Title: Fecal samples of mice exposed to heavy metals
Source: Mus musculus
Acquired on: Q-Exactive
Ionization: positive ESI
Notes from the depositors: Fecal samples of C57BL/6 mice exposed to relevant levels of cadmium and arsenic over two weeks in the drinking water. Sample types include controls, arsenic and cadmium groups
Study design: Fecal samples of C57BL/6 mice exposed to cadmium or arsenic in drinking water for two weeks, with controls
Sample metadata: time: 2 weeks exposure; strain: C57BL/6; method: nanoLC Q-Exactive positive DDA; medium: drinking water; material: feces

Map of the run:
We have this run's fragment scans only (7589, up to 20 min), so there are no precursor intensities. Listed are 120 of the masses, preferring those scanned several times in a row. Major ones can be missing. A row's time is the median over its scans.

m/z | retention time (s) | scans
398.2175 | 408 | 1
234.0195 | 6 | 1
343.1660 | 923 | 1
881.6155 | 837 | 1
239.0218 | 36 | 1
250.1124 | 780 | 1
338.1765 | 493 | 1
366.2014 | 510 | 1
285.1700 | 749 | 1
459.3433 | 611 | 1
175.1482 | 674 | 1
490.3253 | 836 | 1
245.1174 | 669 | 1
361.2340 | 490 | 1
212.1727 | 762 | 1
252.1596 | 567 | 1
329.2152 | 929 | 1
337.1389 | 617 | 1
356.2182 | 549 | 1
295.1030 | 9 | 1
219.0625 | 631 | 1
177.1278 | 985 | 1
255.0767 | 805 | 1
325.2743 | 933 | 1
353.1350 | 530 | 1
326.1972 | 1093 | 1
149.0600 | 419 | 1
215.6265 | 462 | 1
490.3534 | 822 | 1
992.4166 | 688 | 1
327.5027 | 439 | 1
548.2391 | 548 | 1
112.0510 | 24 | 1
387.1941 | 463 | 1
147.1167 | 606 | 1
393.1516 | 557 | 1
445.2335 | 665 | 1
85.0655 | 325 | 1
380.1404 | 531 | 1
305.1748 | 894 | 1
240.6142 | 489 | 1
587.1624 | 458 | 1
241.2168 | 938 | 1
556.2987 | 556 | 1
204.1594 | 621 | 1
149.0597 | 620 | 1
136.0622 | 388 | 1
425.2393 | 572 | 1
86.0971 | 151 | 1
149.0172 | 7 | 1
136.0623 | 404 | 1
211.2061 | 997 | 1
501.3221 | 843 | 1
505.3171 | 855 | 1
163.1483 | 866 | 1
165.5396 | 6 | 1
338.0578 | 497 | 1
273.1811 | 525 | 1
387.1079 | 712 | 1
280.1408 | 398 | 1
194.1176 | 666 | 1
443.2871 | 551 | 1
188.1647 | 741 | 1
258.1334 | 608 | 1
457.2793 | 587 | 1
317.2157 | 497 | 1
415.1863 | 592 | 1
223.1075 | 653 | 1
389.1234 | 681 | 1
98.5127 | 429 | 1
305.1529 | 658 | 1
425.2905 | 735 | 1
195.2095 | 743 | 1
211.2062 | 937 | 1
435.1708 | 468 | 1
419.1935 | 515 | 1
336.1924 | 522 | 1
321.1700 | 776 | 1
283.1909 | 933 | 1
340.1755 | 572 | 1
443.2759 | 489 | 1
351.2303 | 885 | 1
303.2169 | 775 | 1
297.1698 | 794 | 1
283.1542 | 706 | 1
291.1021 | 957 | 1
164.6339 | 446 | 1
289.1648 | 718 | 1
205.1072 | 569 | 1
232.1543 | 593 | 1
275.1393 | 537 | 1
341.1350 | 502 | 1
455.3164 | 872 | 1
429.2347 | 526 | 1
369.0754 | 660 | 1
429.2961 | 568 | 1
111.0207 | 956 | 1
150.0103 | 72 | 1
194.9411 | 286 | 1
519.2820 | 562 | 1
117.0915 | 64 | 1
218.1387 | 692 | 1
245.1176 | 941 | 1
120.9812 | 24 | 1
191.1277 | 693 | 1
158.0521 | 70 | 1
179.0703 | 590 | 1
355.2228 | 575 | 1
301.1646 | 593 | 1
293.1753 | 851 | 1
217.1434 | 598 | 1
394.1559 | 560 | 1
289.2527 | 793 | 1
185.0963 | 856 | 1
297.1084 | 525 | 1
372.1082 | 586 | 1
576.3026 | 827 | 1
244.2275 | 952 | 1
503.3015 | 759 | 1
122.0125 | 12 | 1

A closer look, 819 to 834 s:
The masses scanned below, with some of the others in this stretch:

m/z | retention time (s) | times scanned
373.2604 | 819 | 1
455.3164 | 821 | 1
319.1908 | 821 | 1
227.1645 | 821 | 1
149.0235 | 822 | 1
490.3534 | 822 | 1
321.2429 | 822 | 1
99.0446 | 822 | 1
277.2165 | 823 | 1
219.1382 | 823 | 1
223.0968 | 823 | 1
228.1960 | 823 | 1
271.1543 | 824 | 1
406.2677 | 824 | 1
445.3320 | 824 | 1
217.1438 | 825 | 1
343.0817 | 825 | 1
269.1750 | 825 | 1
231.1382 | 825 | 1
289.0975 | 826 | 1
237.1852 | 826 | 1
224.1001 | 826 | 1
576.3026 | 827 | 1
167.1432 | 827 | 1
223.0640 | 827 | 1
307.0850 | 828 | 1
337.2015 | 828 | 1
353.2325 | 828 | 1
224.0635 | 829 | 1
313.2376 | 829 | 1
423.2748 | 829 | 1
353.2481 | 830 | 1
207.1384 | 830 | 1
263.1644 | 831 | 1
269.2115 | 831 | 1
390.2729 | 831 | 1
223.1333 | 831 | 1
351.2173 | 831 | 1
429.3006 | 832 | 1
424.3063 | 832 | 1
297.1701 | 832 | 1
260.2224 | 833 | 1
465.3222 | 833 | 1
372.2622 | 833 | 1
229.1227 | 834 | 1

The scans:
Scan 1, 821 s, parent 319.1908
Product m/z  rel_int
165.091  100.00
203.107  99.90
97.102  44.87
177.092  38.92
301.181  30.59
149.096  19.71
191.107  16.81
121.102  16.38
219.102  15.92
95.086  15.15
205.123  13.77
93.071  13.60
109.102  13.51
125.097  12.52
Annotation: The ion is C19H27O4+.
Assigned peaks: 93.071 C7H9+; 95.086 C7H11+; 97.102 C7H13+; 109.102 C8H13+; 121.102 C9H13+; 125.097 C8H13O+; 149.096 C10H13O+; 165.091 C10H13O2+; 177.092 C11H13O2+; 191.107 C12H15O2+; 203.107 C13H15O2+; 205.123 C13H17O2+; 219.102 C13H15O3+; 301.181 C19H25O3+

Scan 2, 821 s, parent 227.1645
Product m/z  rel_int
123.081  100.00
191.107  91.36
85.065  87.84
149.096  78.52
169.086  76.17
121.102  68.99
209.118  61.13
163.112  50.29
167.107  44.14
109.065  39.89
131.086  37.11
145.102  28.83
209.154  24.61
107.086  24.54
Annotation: Likely formula C13H22O3 ([M+H]+, ion C13H23O3+).
Assigned peaks: 85.065 C5H9O+; 107.086 C8H11+; 109.065 C7H9O+; 121.102 C9H13+; 123.081 C8H11O+; 131.086 C10H11+; 145.102 C11H13+; 149.096 C10H13O+; 163.112 C11H15O+; 167.107 C10H15O2+; 169.086 C9H13O3+; 209.154 C13H21O2+

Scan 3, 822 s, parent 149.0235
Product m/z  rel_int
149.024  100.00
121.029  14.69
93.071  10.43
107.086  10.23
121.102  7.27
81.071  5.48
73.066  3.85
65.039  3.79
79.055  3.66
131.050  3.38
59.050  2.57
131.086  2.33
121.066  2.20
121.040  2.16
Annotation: The ion is C8H5O3+. A better scan would help confirm this.

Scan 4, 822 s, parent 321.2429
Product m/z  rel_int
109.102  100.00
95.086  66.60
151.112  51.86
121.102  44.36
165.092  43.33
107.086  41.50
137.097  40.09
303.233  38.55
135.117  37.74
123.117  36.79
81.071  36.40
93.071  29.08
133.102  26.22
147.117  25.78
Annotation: The ion is C20H33O3+.
Assigned peaks: 81.071 C6H9+; 93.071 C7H9+; 95.086 C7H11+; 107.086 C8H11+; 109.102 C8H13+; 121.102 C9H13+; 123.117 C9H15+; 133.102 C10H13+; 135.117 C10H15+; 137.097 C9H13O+; 147.117 C11H15+; 151.112 C10H15O+; 165.092 C10H13O2+; 303.233 C20H31O2+

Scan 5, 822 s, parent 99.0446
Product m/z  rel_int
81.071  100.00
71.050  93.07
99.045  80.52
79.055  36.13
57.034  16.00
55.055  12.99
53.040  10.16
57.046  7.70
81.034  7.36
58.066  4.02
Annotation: The ion is C5H7O2+.

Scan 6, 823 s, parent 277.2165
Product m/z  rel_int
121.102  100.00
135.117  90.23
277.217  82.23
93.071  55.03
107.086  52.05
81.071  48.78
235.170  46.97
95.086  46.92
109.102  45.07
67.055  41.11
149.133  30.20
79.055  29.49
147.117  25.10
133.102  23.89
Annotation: The ion is C18H29O2+.
Assigned peaks: 67.055 C5H7+; 79.055 C6H7+; 81.071 C6H9+; 93.071 C7H9+; 95.086 C7H11+; 107.086 C8H11+; 109.102 C8H13+; 121.102 C9H13+; 133.102 C10H13+; 135.117 C10H15+; 147.117 C11H15+; 149.133 C11H17+; 235.170 C15H23O2+; 277.217 precursor

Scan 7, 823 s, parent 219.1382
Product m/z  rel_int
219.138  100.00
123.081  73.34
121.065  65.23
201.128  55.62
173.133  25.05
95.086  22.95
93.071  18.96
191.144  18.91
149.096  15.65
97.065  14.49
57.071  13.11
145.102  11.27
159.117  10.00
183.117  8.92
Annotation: The ion is C14H19O2+.
Assigned peaks: 57.071 C4H9+; 93.071 C7H9+; 95.086 C7H11+; 97.065 C6H9O+; 121.065 C8H9O+; 123.081 C8H11O+; 145.102 C11H13+; 149.096 C10H13O+; 159.117 C12H15+; 173.133 C13H17+; 183.117 C14H15+; 191.144 C13H19O+; 201.128 C14H17O+; 219.138 precursor

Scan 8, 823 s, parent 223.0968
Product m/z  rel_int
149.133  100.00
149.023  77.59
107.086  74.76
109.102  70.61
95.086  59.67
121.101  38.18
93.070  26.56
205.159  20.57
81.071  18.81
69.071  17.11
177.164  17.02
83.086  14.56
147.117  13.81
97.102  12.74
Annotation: Likely formula C12H14O4 ([M+H]+, ion C12H15O4+).
Assigned peaks: 69.071 C5H9+; 81.071 C6H9+; 83.086 C6H11+; 93.070 C7H9+; 95.086 C7H11+; 107.086 C8H11+; 109.102 C8H13+; 121.101 C9H13+; 149.023 C8H5O3+

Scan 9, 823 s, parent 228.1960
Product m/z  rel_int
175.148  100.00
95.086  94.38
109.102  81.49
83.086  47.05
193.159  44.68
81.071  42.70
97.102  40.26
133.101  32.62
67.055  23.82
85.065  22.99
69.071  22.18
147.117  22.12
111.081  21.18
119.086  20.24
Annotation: The ion is C13H26NO2+. Likely class: Fatty Acyls.
Assigned peaks: 67.055 C5H7+; 69.071 C5H9+; 81.071 C6H9+; 83.086 C6H11+; 85.065 C5H9O+; 95.086 C7H11+; 97.102 C7H13+; 109.102 C8H13+; 111.081 C7H11O+; 119.086 C9H11+; 133.101 C10H13+; 147.117 C11H15+; 175.148 C13H19+; 193.159 C13H21O+

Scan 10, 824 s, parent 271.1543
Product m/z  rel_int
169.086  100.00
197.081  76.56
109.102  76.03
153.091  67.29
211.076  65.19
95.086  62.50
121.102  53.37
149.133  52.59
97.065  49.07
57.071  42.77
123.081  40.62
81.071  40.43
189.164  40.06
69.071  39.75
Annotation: Likely formula C14H22O5 ([M+H]+, ion C14H23O5+).
Assigned peaks: 57.071 C4H9+; 69.071 C5H9+; 81.071 C6H9+; 95.086 C7H11+; 97.065 C6H9O+; 109.102 C8H13+; 121.102 C9H13+; 123.081 C8H11O+; 149.133 C11H17+; 153.091 C9H13O2+; 169.086 C9H13O3+; 197.081 C10H13O4+

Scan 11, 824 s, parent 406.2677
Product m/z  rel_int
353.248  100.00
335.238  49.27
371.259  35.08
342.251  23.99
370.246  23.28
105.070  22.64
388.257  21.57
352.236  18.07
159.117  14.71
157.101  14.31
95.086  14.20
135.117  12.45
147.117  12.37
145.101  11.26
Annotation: The ion is C24H37O5+. What was isolated is the M+1 isotope of that ion.

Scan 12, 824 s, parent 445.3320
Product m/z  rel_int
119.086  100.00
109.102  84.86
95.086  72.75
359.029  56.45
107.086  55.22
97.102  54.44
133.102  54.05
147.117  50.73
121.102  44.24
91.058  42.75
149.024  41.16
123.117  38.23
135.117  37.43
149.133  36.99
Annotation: Likely formula C28H44O4 ([M+H]+, ion C28H45O4+).
Assigned peaks: 95.086 C7H11+; 97.102 C7H13+; 107.086 C8H11+; 109.102 C8H13+; 119.086 C9H11+; 121.102 C9H13+; 123.117 C9H15+; 133.102 C10H13+; 135.117 C10H15+; 147.117 C11H15+; 149.024 C8H5O3+; 149.133 C11H17+

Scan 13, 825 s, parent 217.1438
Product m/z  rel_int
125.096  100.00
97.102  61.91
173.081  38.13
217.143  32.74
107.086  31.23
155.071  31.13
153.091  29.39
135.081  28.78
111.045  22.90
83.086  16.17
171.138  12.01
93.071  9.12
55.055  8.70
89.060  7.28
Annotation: Tentatively 10-Methoxy-10-oxodecanoic acid, COC(=O)CCCCCCCCC(=O)O or a related isomer (C11H20O4, [M+H]+).
Assigned peaks: 55.055 C4H7+; 83.086 C6H11+; 89.060 C4H9O2+; 93.071 C7H9+; 97.102 C7H13+; 107.086 C8H11+; 111.045 C6H7O2+; 125.096 C8H13O+; 135.081 C9H11O+; 153.091 C9H13O2+; 155.071 C8H11O3+; 171.138 C10H19O2+; 173.081 C8H13O4+; 217.143 precursor

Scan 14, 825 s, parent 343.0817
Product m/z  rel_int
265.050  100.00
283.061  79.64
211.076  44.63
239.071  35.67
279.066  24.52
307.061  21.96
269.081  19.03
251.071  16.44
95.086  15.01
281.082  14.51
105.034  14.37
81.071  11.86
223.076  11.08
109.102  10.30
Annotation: The ion is C18H15O7+.
Assigned peaks: 81.071 C6H9+; 105.034 C7H5O+; 211.076 C14H11O2+; 223.076 C15H11O2+; 239.071 C15H11O3+; 251.071 C16H11O3+; 265.050 C16H9O4+; 269.081 C16H13O4+; 279.066 C17H11O4+; 281.082 C17H13O4+; 283.061 C16H11O5+; 307.061 C18H11O5+

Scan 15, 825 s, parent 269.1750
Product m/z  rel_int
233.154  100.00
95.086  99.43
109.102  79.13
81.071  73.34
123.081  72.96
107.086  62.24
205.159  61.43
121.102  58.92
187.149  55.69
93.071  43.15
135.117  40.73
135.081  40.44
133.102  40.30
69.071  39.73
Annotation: The ion is C15H25O4+.
Assigned peaks: 69.071 C5H9+; 81.071 C6H9+; 93.071 C7H9+; 95.086 C7H11+; 107.086 C8H11+; 109.102 C8H13+; 121.102 C9H13+; 123.081 C8H11O+; 133.102 C10H13+; 135.081 C9H11O+; 135.117 C10H15+; 187.149 C14H19+; 205.159 C14H21O+; 233.154 C15H21O2+

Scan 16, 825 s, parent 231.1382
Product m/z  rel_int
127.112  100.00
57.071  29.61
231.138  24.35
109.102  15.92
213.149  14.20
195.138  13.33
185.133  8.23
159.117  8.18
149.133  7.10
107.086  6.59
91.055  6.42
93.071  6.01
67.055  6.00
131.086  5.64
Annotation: The ion is C15H19O2+.
Assigned peaks: 57.071 C4H9+; 67.055 C5H7+; 91.055 C7H7+; 93.071 C7H9+; 107.086 C8H11+; 109.102 C8H13+; 127.112 C8H15O+; 131.086 C10H11+; 149.133 C11H17+; 159.117 C12H15+; 185.133 C14H17+; 231.138 precursor

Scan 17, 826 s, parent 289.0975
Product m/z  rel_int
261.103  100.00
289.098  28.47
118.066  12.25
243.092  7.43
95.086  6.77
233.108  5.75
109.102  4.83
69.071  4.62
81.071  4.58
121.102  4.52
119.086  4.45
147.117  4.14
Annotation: Likely formula C18H12N2O2 ([M+H]+, ion C18H13N2O2+).
Assigned peaks: 118.066 C8H8N+; 233.108 C16H13N2+; 243.092 C17H11N2+; 261.103 C17H13N2O+; 289.098 precursor

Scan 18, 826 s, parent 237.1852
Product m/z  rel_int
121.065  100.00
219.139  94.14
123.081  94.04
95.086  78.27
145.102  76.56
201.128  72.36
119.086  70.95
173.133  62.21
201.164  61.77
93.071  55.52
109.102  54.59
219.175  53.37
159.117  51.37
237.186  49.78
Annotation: Likely formula C15H24O2 ([M+H]+, ion C15H25O2+).
Assigned peaks: 93.071 C7H9+; 95.086 C7H11+; 109.102 C8H13+; 119.086 C9H11+; 121.065 C8H9O+; 123.081 C8H11O+; 159.117 C12H15+; 173.133 C13H17+; 201.164 C15H21+; 219.175 C15H23O+; 237.186 precursor

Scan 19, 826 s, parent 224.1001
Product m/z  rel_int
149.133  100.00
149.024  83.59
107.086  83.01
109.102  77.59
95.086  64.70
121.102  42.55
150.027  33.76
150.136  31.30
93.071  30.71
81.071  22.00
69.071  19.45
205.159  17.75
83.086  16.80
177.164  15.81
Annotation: Likely formula C12H14O4 ([M+H]+, ion C12H15O4+). What was isolated is the M+1 isotope of that ion.

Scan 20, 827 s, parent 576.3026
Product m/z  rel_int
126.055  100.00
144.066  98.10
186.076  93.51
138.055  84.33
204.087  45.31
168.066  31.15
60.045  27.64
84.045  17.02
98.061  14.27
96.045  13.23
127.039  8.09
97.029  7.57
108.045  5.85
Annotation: Best ion formula, uncertain: C27H46NO12+.
Assigned peaks: 60.045 C2H6NO+; 84.045 C4H6NO+; 96.045 C5H6NO+; 97.029 C5H5O2+; 98.061 C5H8NO+; 108.045 C6H6NO+; 126.055 C6H8NO2+; 127.039 C6H7O3+; 138.055 C7H8NO2+; 144.066 C6H10NO3+; 168.066 C8H10NO3+; 186.076 C8H12NO4+; 204.087 C8H14NO5+

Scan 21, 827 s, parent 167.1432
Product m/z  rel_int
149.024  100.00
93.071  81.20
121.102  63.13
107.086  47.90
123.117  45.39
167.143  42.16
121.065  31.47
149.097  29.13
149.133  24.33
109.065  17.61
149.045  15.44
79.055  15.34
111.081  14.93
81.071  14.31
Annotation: The ion is C11H19O+.
Assigned peaks: 79.055 C6H7+; 81.071 C6H9+; 93.071 C7H9+; 107.086 C8H11+; 109.065 C7H9O+; 111.081 C7H11O+; 121.102 C9H13+; 123.117 C9H15+; 149.133 C11H17+; 167.143 precursor

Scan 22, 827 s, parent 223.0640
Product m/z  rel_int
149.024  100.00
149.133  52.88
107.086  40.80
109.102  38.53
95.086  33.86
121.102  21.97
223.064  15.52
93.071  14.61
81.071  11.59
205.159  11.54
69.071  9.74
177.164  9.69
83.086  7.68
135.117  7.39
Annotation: Small ions: 107.086 C8H11+, 95.086 C7H11+, 93.071 C7H9+, 83.086 C6H11+, 81.071 C6H9+, 69.071 C5H9+.

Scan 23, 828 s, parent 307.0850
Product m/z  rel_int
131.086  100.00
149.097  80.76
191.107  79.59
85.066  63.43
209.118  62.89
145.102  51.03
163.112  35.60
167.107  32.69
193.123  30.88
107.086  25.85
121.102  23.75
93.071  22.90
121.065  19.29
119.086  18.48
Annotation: Best ion formula, uncertain: C12H19O7S+.
Assigned peaks: 85.066 C5H9O+; 93.071 C7H9+; 107.086 C8H11+; 119.086 C9H11+; 121.065 C8H9O+; 121.102 C9H13+; 131.086 C10H11+; 145.102 C11H13+; 149.097 C10H13O+; 163.112 C11H15O+; 167.107 C10H15O2+; 209.118 C12H17O3+
Structure candidates for C12H18O7S [M+H]+, most likely first: Sulfo jasmonate, O=C(O)CC1CCC(=O)C1CC=CCCOS(=O)(=O)O, p=0.24; CC(C=CCC1C(=O)CCC1CC(=O)O)OS(=O)(=O)O, p=0.06; not listed, p=0.70

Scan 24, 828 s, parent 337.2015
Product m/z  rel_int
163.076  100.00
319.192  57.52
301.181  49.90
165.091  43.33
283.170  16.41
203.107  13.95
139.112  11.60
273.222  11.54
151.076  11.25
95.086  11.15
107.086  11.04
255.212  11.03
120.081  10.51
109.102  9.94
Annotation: Formula only (level 4): ion C19H29O5+; adduct uncertain.
Assigned peaks: 95.086 C7H11+; 107.086 C8H11+; 109.102 C8H13+; 139.112 C9H15O+; 151.076 C9H11O2+; 163.076 C10H11O2+; 165.091 C10H13O2+; 203.107 C13H15O2+; 283.170 C19H23O2+; 301.181 C19H25O3+; 319.192 C19H27O4+

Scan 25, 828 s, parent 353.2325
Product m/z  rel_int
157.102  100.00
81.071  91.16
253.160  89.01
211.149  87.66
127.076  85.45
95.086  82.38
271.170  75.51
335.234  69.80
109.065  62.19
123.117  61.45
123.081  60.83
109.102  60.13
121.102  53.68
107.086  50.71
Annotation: The ion is C20H33O5+.
Assigned peaks: 81.071 C6H9+; 95.086 C7H11+; 107.086 C8H11+; 109.065 C7H9O+; 109.102 C8H13+; 121.102 C9H13+; 123.081 C8H11O+; 123.117 C9H15+; 127.076 C7H11O2+; 157.102 C12H13+; 253.160 C18H21O+; 271.170 C18H23O2+

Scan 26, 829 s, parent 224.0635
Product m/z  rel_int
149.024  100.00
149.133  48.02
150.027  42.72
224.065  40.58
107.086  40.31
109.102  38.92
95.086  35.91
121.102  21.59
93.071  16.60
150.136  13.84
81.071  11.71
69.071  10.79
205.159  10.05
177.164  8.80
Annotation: No annotation.

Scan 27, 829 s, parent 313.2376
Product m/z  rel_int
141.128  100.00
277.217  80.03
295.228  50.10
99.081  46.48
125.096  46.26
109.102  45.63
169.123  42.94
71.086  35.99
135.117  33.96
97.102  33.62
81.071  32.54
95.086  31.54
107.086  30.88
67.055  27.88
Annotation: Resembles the [M+H-H2O]+ spectrum of FA 18:2;O3 (m/z 311.2217); the precursor differs by +H2. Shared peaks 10, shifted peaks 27. Ion formula C18H33O4+. The link is tentative.
Assigned peaks: 67.055 C5H7+; 71.086 C5H11+; 81.071 C6H9+; 95.086 C7H11+; 97.102 C7H13+; 99.081 C6H11O+; 107.086 C8H11+; 109.102 C8H13+; 125.096 C8H13O+; 135.117 C10H15+; 277.217 C18H29O2+; 295.228 C18H31O3+

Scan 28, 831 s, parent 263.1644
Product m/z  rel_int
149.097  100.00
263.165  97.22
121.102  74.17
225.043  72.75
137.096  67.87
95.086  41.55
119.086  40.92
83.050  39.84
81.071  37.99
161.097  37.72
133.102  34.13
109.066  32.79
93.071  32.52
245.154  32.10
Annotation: Neutral losses: H2O to 245.154. Small ions: 133.102 C10H13+, 121.102 C9H13+, 119.086 C9H11+, 109.066 C7H9O+, 95.086 C7H11+, 93.071 C7H9+, 83.050 C5H7O+, 81.071 C6H9+.

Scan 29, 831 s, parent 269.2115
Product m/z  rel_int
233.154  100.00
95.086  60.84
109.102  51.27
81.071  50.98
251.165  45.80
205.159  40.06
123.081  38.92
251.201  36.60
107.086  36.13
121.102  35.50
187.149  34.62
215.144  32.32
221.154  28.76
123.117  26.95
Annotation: Best ion formula, uncertain: C16H29O3+.
Assigned peaks: 81.071 C6H9+; 95.086 C7H11+; 107.086 C8H11+; 109.102 C8H13+; 121.102 C9H13+; 123.081 C8H11O+; 123.117 C9H15+; 187.149 C14H19+; 205.159 C14H21O+; 221.154 C14H21O2+; 251.201 C16H27O2+

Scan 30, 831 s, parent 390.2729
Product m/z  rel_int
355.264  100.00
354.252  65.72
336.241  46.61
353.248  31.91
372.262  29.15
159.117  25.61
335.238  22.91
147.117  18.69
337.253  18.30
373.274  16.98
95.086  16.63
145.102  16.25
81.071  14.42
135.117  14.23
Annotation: Likely formula C24H36O4 ([M+H]+, ion C24H37O4+). Likely class: Steroids and steroid derivatives. What was isolated is the M+1 isotope of that ion.

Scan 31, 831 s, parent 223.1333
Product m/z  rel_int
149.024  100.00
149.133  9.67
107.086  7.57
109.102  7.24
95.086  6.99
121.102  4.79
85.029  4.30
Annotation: Likely formula C13H18O3 ([M+H]+, ion C13H19O3+). Much of the strong signal is not assigned to this ion.

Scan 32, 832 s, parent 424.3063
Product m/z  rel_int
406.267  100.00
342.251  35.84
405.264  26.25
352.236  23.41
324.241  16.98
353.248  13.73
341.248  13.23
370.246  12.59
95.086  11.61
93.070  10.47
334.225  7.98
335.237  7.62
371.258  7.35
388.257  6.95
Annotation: Likely formula C24H38O5 ([M+NH4]+, ion C24H42NO5+). Much of the strong signal is not assigned to this ion.

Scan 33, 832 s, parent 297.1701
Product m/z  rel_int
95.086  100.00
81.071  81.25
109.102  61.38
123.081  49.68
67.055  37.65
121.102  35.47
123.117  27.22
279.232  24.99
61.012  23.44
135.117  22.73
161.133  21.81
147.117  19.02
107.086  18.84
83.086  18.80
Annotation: The ion is C16H25O5+. A better scan would help confirm this.
Assigned peaks: 67.055 C5H7+; 81.071 C6H9+; 83.086 C6H11+; 95.086 C7H11+; 107.086 C8H11+; 109.102 C8H13+; 121.102 C9H13+; 123.081 C8H11O+; 123.117 C9H15+; 135.117 C10H15+; 147.117 C11H15+; 161.133 C12H17+

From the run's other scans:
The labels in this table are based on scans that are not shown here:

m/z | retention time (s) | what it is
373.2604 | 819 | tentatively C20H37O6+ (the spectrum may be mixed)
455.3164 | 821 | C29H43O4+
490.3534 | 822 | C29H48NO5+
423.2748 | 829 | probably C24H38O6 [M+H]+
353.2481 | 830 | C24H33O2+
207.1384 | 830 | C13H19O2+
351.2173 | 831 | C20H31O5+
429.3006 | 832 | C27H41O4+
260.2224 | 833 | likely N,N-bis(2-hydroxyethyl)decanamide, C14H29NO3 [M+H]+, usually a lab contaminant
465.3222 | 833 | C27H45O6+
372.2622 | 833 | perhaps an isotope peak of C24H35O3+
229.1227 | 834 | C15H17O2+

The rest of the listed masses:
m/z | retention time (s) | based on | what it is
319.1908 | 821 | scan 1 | C19H27O4+
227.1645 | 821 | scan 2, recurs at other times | probably C13H22O3 [M+H]+ (perhaps background, or a peak's tail)
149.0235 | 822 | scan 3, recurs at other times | probably C8H5O3+ (perhaps background, or a peak's tail)
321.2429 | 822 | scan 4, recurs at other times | C20H33O3+ (perhaps background, or a peak's tail)
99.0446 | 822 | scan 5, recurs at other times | probably C5H7O2+ (perhaps background, or a peak's tail)
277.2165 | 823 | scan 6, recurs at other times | C18H29O2+ (perhaps background, or a peak's tail)
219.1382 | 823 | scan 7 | C14H19O2+
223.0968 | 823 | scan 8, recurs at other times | probably C12H14O4 [M+H]+ (perhaps background, or a peak's tail)
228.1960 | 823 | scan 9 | C13H26NO2+
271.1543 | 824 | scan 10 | probably C14H22O5 [M+H]+
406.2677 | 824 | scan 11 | perhaps an isotope peak of C24H37O5+
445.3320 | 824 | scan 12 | probably C28H44O4 [M+H]+
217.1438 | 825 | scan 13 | tentatively 10-Methoxy-10-oxodecanoic acid or an isomer, C11H20O4 [M+H]+, usually a lab contaminant
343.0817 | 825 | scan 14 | C18H15O7+
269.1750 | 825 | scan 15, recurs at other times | C15H25O4+ (perhaps background, or a peak's tail)
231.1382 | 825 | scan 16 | C15H19O2+
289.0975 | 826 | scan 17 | probably C18H12N2O2 [M+H]+
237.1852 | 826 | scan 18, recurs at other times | probably C15H24O2 [M+H]+ (perhaps background, or a peak's tail)
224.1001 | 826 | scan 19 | perhaps an isotope peak of C12H15O4+
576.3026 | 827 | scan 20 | tentatively C27H46NO12+
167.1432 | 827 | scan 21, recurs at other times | C11H19O+ (perhaps background, or a peak's tail)
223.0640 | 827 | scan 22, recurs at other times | not assigned (perhaps background, or a peak's tail)
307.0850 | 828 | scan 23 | tentatively C12H19O7S+
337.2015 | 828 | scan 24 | C19H29O5+
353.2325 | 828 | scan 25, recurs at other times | C20H33O5+ (perhaps background, or a peak's tail)
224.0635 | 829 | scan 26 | not assigned
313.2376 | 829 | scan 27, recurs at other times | C18H33O4+ (perhaps background, or a peak's tail)
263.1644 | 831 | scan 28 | not assigned
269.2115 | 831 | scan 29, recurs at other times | tentatively C16H29O3+ (perhaps background, or a peak's tail)
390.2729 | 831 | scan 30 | perhaps an isotope peak of C24H37O4+
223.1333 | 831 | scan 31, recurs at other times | probably C13H18O3 [M+H]+ (the spectrum may be mixed) (perhaps background, or a peak's tail)
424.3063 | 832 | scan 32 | probably C24H38O5 [M+NH4]+ (the spectrum may be mixed)
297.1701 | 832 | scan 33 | probably C16H25O5+